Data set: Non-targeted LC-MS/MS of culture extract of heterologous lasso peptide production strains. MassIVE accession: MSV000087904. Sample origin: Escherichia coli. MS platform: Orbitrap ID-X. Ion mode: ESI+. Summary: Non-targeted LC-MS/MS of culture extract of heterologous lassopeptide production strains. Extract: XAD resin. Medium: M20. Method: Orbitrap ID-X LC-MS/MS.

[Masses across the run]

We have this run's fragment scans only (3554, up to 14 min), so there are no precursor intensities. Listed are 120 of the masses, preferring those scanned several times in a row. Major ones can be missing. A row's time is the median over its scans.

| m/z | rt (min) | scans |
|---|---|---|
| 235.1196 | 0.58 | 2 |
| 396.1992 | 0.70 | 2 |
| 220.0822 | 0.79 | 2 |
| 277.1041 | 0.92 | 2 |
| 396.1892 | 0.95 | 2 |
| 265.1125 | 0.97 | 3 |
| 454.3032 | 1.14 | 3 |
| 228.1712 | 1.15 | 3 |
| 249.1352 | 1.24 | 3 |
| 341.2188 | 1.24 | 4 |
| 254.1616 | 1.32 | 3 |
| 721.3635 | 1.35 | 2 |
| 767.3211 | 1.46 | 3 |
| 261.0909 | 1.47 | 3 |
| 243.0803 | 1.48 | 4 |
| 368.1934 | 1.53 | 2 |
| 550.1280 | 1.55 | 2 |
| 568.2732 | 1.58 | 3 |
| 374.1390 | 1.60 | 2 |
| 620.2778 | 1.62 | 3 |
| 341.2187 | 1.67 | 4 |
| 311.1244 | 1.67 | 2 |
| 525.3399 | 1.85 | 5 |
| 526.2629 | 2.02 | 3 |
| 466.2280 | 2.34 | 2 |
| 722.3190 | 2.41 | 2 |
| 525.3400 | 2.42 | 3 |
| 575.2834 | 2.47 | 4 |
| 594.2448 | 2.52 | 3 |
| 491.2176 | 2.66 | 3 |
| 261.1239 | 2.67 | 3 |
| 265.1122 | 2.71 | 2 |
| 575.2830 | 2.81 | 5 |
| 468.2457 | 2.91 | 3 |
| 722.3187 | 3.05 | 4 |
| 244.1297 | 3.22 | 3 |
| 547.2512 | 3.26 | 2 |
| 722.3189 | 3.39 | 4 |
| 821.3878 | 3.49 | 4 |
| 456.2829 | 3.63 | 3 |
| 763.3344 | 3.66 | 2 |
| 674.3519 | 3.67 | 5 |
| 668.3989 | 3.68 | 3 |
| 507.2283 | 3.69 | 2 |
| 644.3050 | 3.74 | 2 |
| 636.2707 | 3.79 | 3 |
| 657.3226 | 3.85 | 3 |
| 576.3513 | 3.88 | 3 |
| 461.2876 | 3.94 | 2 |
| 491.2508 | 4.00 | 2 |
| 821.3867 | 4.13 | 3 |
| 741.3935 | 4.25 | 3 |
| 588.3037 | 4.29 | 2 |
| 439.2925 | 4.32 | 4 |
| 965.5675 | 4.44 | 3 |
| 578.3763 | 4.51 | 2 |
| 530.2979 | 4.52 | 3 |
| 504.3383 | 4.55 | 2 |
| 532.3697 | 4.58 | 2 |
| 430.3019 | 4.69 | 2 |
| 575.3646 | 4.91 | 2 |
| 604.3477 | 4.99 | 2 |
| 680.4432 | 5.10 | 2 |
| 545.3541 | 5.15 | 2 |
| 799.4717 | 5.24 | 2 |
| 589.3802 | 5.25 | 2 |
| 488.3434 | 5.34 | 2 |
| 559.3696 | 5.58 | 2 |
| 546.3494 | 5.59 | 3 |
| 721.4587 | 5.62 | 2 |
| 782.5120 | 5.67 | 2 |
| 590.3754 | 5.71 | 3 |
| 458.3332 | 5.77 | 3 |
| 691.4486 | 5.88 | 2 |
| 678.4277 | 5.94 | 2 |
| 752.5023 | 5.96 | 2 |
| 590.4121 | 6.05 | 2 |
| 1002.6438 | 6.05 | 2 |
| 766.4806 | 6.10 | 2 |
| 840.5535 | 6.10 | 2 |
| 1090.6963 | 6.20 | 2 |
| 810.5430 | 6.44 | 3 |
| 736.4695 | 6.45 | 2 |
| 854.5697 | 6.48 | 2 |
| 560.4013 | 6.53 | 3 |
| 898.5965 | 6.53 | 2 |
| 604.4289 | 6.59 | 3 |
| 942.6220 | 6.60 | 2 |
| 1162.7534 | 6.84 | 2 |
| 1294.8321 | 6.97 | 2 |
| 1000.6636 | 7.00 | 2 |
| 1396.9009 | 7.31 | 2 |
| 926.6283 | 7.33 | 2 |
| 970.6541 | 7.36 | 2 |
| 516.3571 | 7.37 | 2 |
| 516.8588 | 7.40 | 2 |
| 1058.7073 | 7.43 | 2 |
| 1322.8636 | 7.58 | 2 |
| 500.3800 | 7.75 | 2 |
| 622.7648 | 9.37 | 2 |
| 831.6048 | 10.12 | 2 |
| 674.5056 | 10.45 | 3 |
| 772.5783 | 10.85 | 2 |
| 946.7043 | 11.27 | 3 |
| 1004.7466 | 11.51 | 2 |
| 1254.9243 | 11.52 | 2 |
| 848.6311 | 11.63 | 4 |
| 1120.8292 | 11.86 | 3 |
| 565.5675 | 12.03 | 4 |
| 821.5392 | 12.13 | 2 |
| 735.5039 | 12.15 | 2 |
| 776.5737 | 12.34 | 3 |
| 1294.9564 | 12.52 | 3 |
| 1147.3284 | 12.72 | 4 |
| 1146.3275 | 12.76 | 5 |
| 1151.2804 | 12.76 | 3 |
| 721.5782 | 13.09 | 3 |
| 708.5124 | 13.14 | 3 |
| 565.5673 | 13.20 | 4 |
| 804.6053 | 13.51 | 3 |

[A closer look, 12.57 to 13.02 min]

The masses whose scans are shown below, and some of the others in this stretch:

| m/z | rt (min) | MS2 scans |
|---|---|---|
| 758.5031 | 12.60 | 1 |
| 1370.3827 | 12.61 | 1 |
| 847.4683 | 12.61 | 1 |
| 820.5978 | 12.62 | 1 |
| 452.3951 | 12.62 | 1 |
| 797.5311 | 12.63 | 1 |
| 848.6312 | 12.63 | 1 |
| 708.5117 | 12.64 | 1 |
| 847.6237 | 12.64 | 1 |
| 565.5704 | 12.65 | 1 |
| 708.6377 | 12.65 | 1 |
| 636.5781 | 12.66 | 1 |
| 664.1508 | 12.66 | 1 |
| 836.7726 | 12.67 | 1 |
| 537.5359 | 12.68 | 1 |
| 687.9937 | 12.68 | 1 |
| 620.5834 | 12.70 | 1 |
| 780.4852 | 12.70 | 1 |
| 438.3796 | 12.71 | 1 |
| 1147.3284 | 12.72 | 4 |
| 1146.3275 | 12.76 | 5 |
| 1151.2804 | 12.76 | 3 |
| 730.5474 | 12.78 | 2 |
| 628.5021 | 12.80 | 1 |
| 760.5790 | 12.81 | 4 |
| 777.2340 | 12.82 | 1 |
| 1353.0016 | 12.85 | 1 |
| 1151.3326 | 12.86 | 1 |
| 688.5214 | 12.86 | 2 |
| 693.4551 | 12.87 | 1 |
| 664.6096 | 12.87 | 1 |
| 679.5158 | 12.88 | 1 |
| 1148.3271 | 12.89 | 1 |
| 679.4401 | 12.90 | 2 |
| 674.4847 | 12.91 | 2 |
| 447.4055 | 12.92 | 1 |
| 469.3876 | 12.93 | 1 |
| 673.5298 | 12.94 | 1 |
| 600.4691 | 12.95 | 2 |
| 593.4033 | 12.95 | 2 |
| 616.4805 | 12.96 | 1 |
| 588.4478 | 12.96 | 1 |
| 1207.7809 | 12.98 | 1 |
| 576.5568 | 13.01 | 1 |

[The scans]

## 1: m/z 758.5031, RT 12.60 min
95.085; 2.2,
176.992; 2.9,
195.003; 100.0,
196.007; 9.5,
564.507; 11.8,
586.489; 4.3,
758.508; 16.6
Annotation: Ion formula probably C39H75NaO10P+.

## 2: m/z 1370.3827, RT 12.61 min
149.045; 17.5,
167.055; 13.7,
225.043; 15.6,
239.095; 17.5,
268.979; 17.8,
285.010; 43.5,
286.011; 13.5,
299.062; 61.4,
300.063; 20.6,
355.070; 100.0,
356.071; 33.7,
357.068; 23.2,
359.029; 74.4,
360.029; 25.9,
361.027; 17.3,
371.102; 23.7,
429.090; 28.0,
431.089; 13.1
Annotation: Reads as siloxane background ion.

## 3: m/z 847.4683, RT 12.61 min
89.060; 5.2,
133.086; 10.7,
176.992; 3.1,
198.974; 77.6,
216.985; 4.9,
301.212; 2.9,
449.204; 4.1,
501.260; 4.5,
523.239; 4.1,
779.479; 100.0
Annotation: By mass alone: 89.060 C4H9O2+.

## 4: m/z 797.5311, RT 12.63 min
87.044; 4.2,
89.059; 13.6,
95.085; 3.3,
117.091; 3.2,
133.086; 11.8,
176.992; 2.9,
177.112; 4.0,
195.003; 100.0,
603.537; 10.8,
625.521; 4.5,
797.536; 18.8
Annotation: Ion formula probably C42H79NaO10P+.
Annotated peaks:
  87.044 C4H7O2+
  195.003 C3H9NaO6P+
  603.537 C39H71O4+
  625.521 C41H69O4+
  797.536 C42H79NaO10P+ (precursor)

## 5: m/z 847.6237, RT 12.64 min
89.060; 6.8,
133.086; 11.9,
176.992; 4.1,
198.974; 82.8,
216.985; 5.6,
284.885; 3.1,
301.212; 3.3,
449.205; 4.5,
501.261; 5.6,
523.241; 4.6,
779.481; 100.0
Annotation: By mass alone: 89.060 C4H9O2+.

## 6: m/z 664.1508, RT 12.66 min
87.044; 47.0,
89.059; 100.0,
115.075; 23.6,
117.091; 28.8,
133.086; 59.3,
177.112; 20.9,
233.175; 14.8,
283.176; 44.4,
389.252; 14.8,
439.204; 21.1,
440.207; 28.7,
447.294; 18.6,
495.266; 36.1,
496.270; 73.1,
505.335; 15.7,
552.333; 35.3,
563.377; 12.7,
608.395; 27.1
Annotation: By mass alone: 117.091 C6H13O2+, 115.075 C6H11O2+, 89.059 C4H9O2+, 87.044 C4H7O2+.

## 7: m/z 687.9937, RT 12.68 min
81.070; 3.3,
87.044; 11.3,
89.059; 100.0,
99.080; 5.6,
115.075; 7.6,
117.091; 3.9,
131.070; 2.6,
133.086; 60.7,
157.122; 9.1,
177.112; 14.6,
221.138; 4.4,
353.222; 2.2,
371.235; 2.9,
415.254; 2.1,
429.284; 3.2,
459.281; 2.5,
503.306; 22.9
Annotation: By mass alone: 157.122 C9H17O2+, 115.075 C6H11O2+, 99.080 C6H11O+, 89.059 C4H9O2+, 87.044 C4H7O2+.

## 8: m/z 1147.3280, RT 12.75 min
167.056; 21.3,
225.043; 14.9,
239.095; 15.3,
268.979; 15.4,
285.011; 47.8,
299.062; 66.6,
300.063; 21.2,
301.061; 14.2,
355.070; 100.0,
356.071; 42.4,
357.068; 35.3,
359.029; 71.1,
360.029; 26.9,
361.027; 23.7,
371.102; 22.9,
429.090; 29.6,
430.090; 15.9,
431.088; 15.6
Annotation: Reads as siloxane background ion.

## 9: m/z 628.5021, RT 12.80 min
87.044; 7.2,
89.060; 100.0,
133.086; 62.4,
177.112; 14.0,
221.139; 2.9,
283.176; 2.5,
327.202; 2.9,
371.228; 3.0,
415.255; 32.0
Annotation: [M+NH4]+ of C32H66O10; a weak lead is CCCCCCCCCCCCCCOCCOCCOCCOCCOCCOCCOCCOCCOCCO or something close to it.
Annotated peaks:
  87.044 C4H7O2+
  89.060 C4H9O2+
  177.112 C8H17O4+
  415.255 C18H39O10+

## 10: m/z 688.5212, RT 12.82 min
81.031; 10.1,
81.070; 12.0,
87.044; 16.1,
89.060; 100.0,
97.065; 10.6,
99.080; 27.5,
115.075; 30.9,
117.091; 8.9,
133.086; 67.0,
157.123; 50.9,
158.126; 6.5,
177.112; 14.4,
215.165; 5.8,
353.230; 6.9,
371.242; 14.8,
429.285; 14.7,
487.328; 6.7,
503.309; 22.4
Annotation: Ion C34H74NO12+, likely [M+NH4]+ of C34H70O12; structure open. Class: Organooxygen compounds. This scan alone may not settle the call.
Ranked candidates for C34H70O12 [M+NH4]+:
  CCCCCCCCCCCCOCCOCCOCCOCCOCCOCCOCCOCCOCCOCCOCCO (0.26)
  CCCCCCCCCCC(C)OCCOCCOCCOCCOCCOCCOCCOCCOCCOCCOCCO (in silico) (0.03)
  something else (0.71)
Annotated peaks:
  81.070 C6H9+
  87.044 C4H7O2+
  89.060 C4H9O2+
  97.065 C6H9O+
  99.080 C6H11O+
  115.075 C6H11O2+
  117.091 C6H13O2+
  157.123 C9H17O2+
  177.112 C8H17O4+
  215.165 C12H23O3+
  371.242 C20H35O6+

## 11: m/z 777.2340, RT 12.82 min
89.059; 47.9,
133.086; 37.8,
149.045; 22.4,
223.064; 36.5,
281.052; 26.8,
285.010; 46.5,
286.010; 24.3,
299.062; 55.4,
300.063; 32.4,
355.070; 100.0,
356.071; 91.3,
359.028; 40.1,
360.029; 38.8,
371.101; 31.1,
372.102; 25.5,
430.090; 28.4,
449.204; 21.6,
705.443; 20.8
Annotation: By mass alone: 149.045 C5H9O5+, 89.059 C4H9O2+.

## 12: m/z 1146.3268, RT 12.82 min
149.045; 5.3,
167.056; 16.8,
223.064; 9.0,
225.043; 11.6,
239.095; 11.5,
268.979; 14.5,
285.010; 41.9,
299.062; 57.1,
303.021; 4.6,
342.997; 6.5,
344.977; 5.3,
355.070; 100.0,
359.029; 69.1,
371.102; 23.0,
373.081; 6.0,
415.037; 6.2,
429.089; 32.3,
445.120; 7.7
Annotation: Reads as siloxane background ion.

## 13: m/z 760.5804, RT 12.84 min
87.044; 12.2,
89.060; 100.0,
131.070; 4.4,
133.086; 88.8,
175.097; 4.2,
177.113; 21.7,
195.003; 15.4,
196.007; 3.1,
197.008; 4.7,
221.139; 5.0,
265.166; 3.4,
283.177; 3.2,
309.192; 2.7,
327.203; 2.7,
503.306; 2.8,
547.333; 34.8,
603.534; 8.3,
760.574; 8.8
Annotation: Ion C38H82NO13+, likely [M+NH4]+ of C38H78O13; structure open. Class: Organooxygen compounds.
Ranked candidates for C38H78O13 [M+NH4]+:
  CCCCCCCCCCCCCCOCCOCCOCCOCCOCCOCCOCCOCCOCCOCCOCCOCCO (0.36)
  CCCCCCCCCCCCC(C)OCCOCCOCCOCCOCCOCCOCCOCCOCCOCCOCCOCCO (in silico) (0.03)
  something else (0.61)
Annotated peaks:
  87.044 C4H7O2+
  89.060 C4H9O2+
  131.070 C6H11O3+
  175.097 C8H15O4+
  177.113 C8H17O4+
  221.139 C10H21O5+
  547.333 C24H51O13+
  760.574 C38H82NO13+ (precursor)

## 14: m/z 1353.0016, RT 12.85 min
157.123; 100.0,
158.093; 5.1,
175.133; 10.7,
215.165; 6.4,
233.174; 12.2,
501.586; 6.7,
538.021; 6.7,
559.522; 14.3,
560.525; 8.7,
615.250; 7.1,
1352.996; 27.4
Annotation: By mass alone: 158.093 C6H12N3O2+, 157.123 C9H17O2+.

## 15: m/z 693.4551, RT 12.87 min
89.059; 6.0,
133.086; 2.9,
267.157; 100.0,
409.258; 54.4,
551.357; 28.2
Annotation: Ion formula probably C34H70KO11+. This ion alone may not settle the call.

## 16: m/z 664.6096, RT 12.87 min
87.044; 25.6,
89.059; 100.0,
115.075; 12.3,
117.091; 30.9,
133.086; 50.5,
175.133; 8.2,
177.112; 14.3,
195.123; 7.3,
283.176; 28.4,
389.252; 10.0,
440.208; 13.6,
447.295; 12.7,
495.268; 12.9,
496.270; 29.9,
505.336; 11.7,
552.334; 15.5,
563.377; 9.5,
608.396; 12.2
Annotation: By mass alone: 117.091 C6H13O2+, 115.075 C6H11O2+, 89.059 C4H9O2+, 87.044 C4H7O2+.

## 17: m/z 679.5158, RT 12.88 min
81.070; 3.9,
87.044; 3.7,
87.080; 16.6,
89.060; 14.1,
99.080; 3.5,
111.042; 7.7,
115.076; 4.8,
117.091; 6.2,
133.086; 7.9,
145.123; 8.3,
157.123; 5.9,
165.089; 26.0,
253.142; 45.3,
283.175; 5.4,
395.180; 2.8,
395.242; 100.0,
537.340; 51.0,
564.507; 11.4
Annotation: Ion formula probably C40H71O8+.

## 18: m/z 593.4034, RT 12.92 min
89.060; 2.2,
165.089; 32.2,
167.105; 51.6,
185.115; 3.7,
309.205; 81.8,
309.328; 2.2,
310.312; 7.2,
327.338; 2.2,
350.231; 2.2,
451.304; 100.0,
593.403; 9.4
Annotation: Not annotated.

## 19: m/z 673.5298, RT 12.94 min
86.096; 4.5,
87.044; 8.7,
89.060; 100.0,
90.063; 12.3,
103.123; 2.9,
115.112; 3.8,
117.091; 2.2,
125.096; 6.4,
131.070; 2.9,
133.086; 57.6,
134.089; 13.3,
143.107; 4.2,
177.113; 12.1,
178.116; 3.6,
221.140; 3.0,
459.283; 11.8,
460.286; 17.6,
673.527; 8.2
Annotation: Ion formula probably C34H74NO11+. What was isolated is the M+1 isotope of that ion.

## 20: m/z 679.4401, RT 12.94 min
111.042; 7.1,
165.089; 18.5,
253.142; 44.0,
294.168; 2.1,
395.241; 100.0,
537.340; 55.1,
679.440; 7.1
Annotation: Composition C33H68KO11+; not identified further. This ion alone may not settle the call.

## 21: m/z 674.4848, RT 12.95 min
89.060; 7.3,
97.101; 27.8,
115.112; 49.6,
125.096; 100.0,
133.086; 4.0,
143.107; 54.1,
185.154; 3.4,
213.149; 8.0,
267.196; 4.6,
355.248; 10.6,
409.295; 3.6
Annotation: Ion C36H68NO10+, likely [M+NH4]+ of C36H64O10; structure open.
Annotated peaks:
  97.101 C7H13+
  115.112 C7H15O+
  125.096 C8H13O+
  143.107 C8H15O2+
  213.149 C12H21O3+
  267.196 C16H27O3+
  355.248 C20H35O5+

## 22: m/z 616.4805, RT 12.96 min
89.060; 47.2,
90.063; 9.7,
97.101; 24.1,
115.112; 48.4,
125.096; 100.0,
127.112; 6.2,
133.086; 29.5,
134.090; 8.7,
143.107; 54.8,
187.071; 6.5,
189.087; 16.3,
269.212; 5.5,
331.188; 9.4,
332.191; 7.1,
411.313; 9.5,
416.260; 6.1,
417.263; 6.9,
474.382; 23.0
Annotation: By mass alone: 143.107 C8H15O2+, 127.112 C8H15O+, 125.096 C8H13O+, 115.112 C7H15O+, 97.101 C7H13+, 89.060 C4H9O2+.

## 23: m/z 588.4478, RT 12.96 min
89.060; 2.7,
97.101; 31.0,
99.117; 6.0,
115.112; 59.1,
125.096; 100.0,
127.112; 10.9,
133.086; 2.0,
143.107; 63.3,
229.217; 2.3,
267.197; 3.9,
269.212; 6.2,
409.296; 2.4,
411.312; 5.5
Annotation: Ion formula probably C32H62NO8+.
Annotated peaks:
  97.101 C7H13+
  99.117 C7H15+
  115.112 C7H15O+
  125.096 C8H13O+
  127.112 C8H15O+
  143.107 C8H15O2+
  269.212 C16H29O3+
  411.312 C24H43O5+

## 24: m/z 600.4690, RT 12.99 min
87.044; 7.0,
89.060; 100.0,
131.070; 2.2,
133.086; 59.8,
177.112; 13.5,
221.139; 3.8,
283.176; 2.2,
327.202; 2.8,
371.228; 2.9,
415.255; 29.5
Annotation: [M+NH4]+ of C30H62O10; probably Polidocanol, CCCCCCCCCCCCOCCOCCOCCOCCOCCOCCOCCOCCOCCO or a near isomer.
Annotated peaks:
  87.044 C4H7O2+
  89.060 C4H9O2+
  177.112 C8H17O4+
  415.255 C18H39O10+

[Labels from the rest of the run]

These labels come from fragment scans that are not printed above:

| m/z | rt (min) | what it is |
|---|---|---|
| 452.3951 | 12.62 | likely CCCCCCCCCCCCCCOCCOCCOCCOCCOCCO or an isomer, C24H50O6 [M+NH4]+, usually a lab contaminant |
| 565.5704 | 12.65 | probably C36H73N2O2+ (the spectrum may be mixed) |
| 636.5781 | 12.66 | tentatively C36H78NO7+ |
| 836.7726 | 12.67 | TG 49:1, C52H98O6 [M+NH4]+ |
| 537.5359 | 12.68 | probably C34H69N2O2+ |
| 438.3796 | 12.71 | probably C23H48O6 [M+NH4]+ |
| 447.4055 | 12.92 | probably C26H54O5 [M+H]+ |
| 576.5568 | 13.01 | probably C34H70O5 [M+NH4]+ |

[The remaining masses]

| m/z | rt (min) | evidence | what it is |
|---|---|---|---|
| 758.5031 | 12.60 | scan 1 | perhaps an isotope peak of C39H75NaO10P+ |
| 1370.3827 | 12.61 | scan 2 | probably a siloxane background ion |
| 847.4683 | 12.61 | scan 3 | not assigned |
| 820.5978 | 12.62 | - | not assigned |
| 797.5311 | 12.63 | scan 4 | tentatively C42H79NaO10P+ |
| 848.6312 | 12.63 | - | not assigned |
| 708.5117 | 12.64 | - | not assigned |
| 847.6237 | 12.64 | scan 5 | not assigned |
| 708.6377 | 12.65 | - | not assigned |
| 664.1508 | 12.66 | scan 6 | not assigned |
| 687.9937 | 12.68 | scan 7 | not assigned |
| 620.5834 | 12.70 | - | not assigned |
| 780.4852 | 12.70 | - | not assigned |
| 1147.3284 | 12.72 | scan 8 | probably a siloxane background ion |
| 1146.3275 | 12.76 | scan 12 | probably a siloxane background ion |
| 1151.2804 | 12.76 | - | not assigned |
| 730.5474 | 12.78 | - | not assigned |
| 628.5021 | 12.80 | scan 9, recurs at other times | tentatively CCCCCCCCCCCCCCOCCOCCOCCOCCOCCOCCOCCOCCOCCO or an isomer, C32H66O10 [M+NH4]+, usually a lab contaminant (perhaps background, or a peak's tail) |
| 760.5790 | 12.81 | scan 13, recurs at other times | probably C38H78O13 [M+NH4]+ (perhaps background, or a peak's tail) |
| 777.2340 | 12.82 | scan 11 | not assigned |
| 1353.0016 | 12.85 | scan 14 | not assigned |
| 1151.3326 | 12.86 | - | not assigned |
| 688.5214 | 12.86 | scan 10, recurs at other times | probably C34H70O12 [M+NH4]+ (perhaps background, or a peak's tail) |
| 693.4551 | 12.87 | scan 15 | tentatively C34H70KO11+ |
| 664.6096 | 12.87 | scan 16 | not assigned |
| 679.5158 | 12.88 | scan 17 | tentatively C40H71O8+ |
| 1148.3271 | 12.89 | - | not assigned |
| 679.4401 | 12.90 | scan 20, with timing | probably C33H68KO11+, though it may just be [M+Na]+ of the molecule that gives 674.4847 (C36H64O10) |
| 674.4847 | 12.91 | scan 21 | probably C36H64O10 [M+NH4]+ |
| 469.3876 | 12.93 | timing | probably [M+Na]+ of the molecule that gives 447.4055 (C26H54O5) |
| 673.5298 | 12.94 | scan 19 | perhaps an isotope peak of C34H74NO11+ |
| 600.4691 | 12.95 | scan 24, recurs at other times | likely Polidocanol or an isomer, C30H62O10 [M+NH4]+, usually a lab contaminant (perhaps background, or a peak's tail) |
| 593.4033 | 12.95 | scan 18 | not assigned |
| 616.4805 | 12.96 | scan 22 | not assigned |
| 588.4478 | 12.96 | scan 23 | tentatively C32H62NO8+ |
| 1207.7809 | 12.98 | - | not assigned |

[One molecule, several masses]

- At 12.92 min, 2 masses probably come from one molecule, C26H54O5: 447.4055 [M+H]+ and 469.3876 [M+Na]+.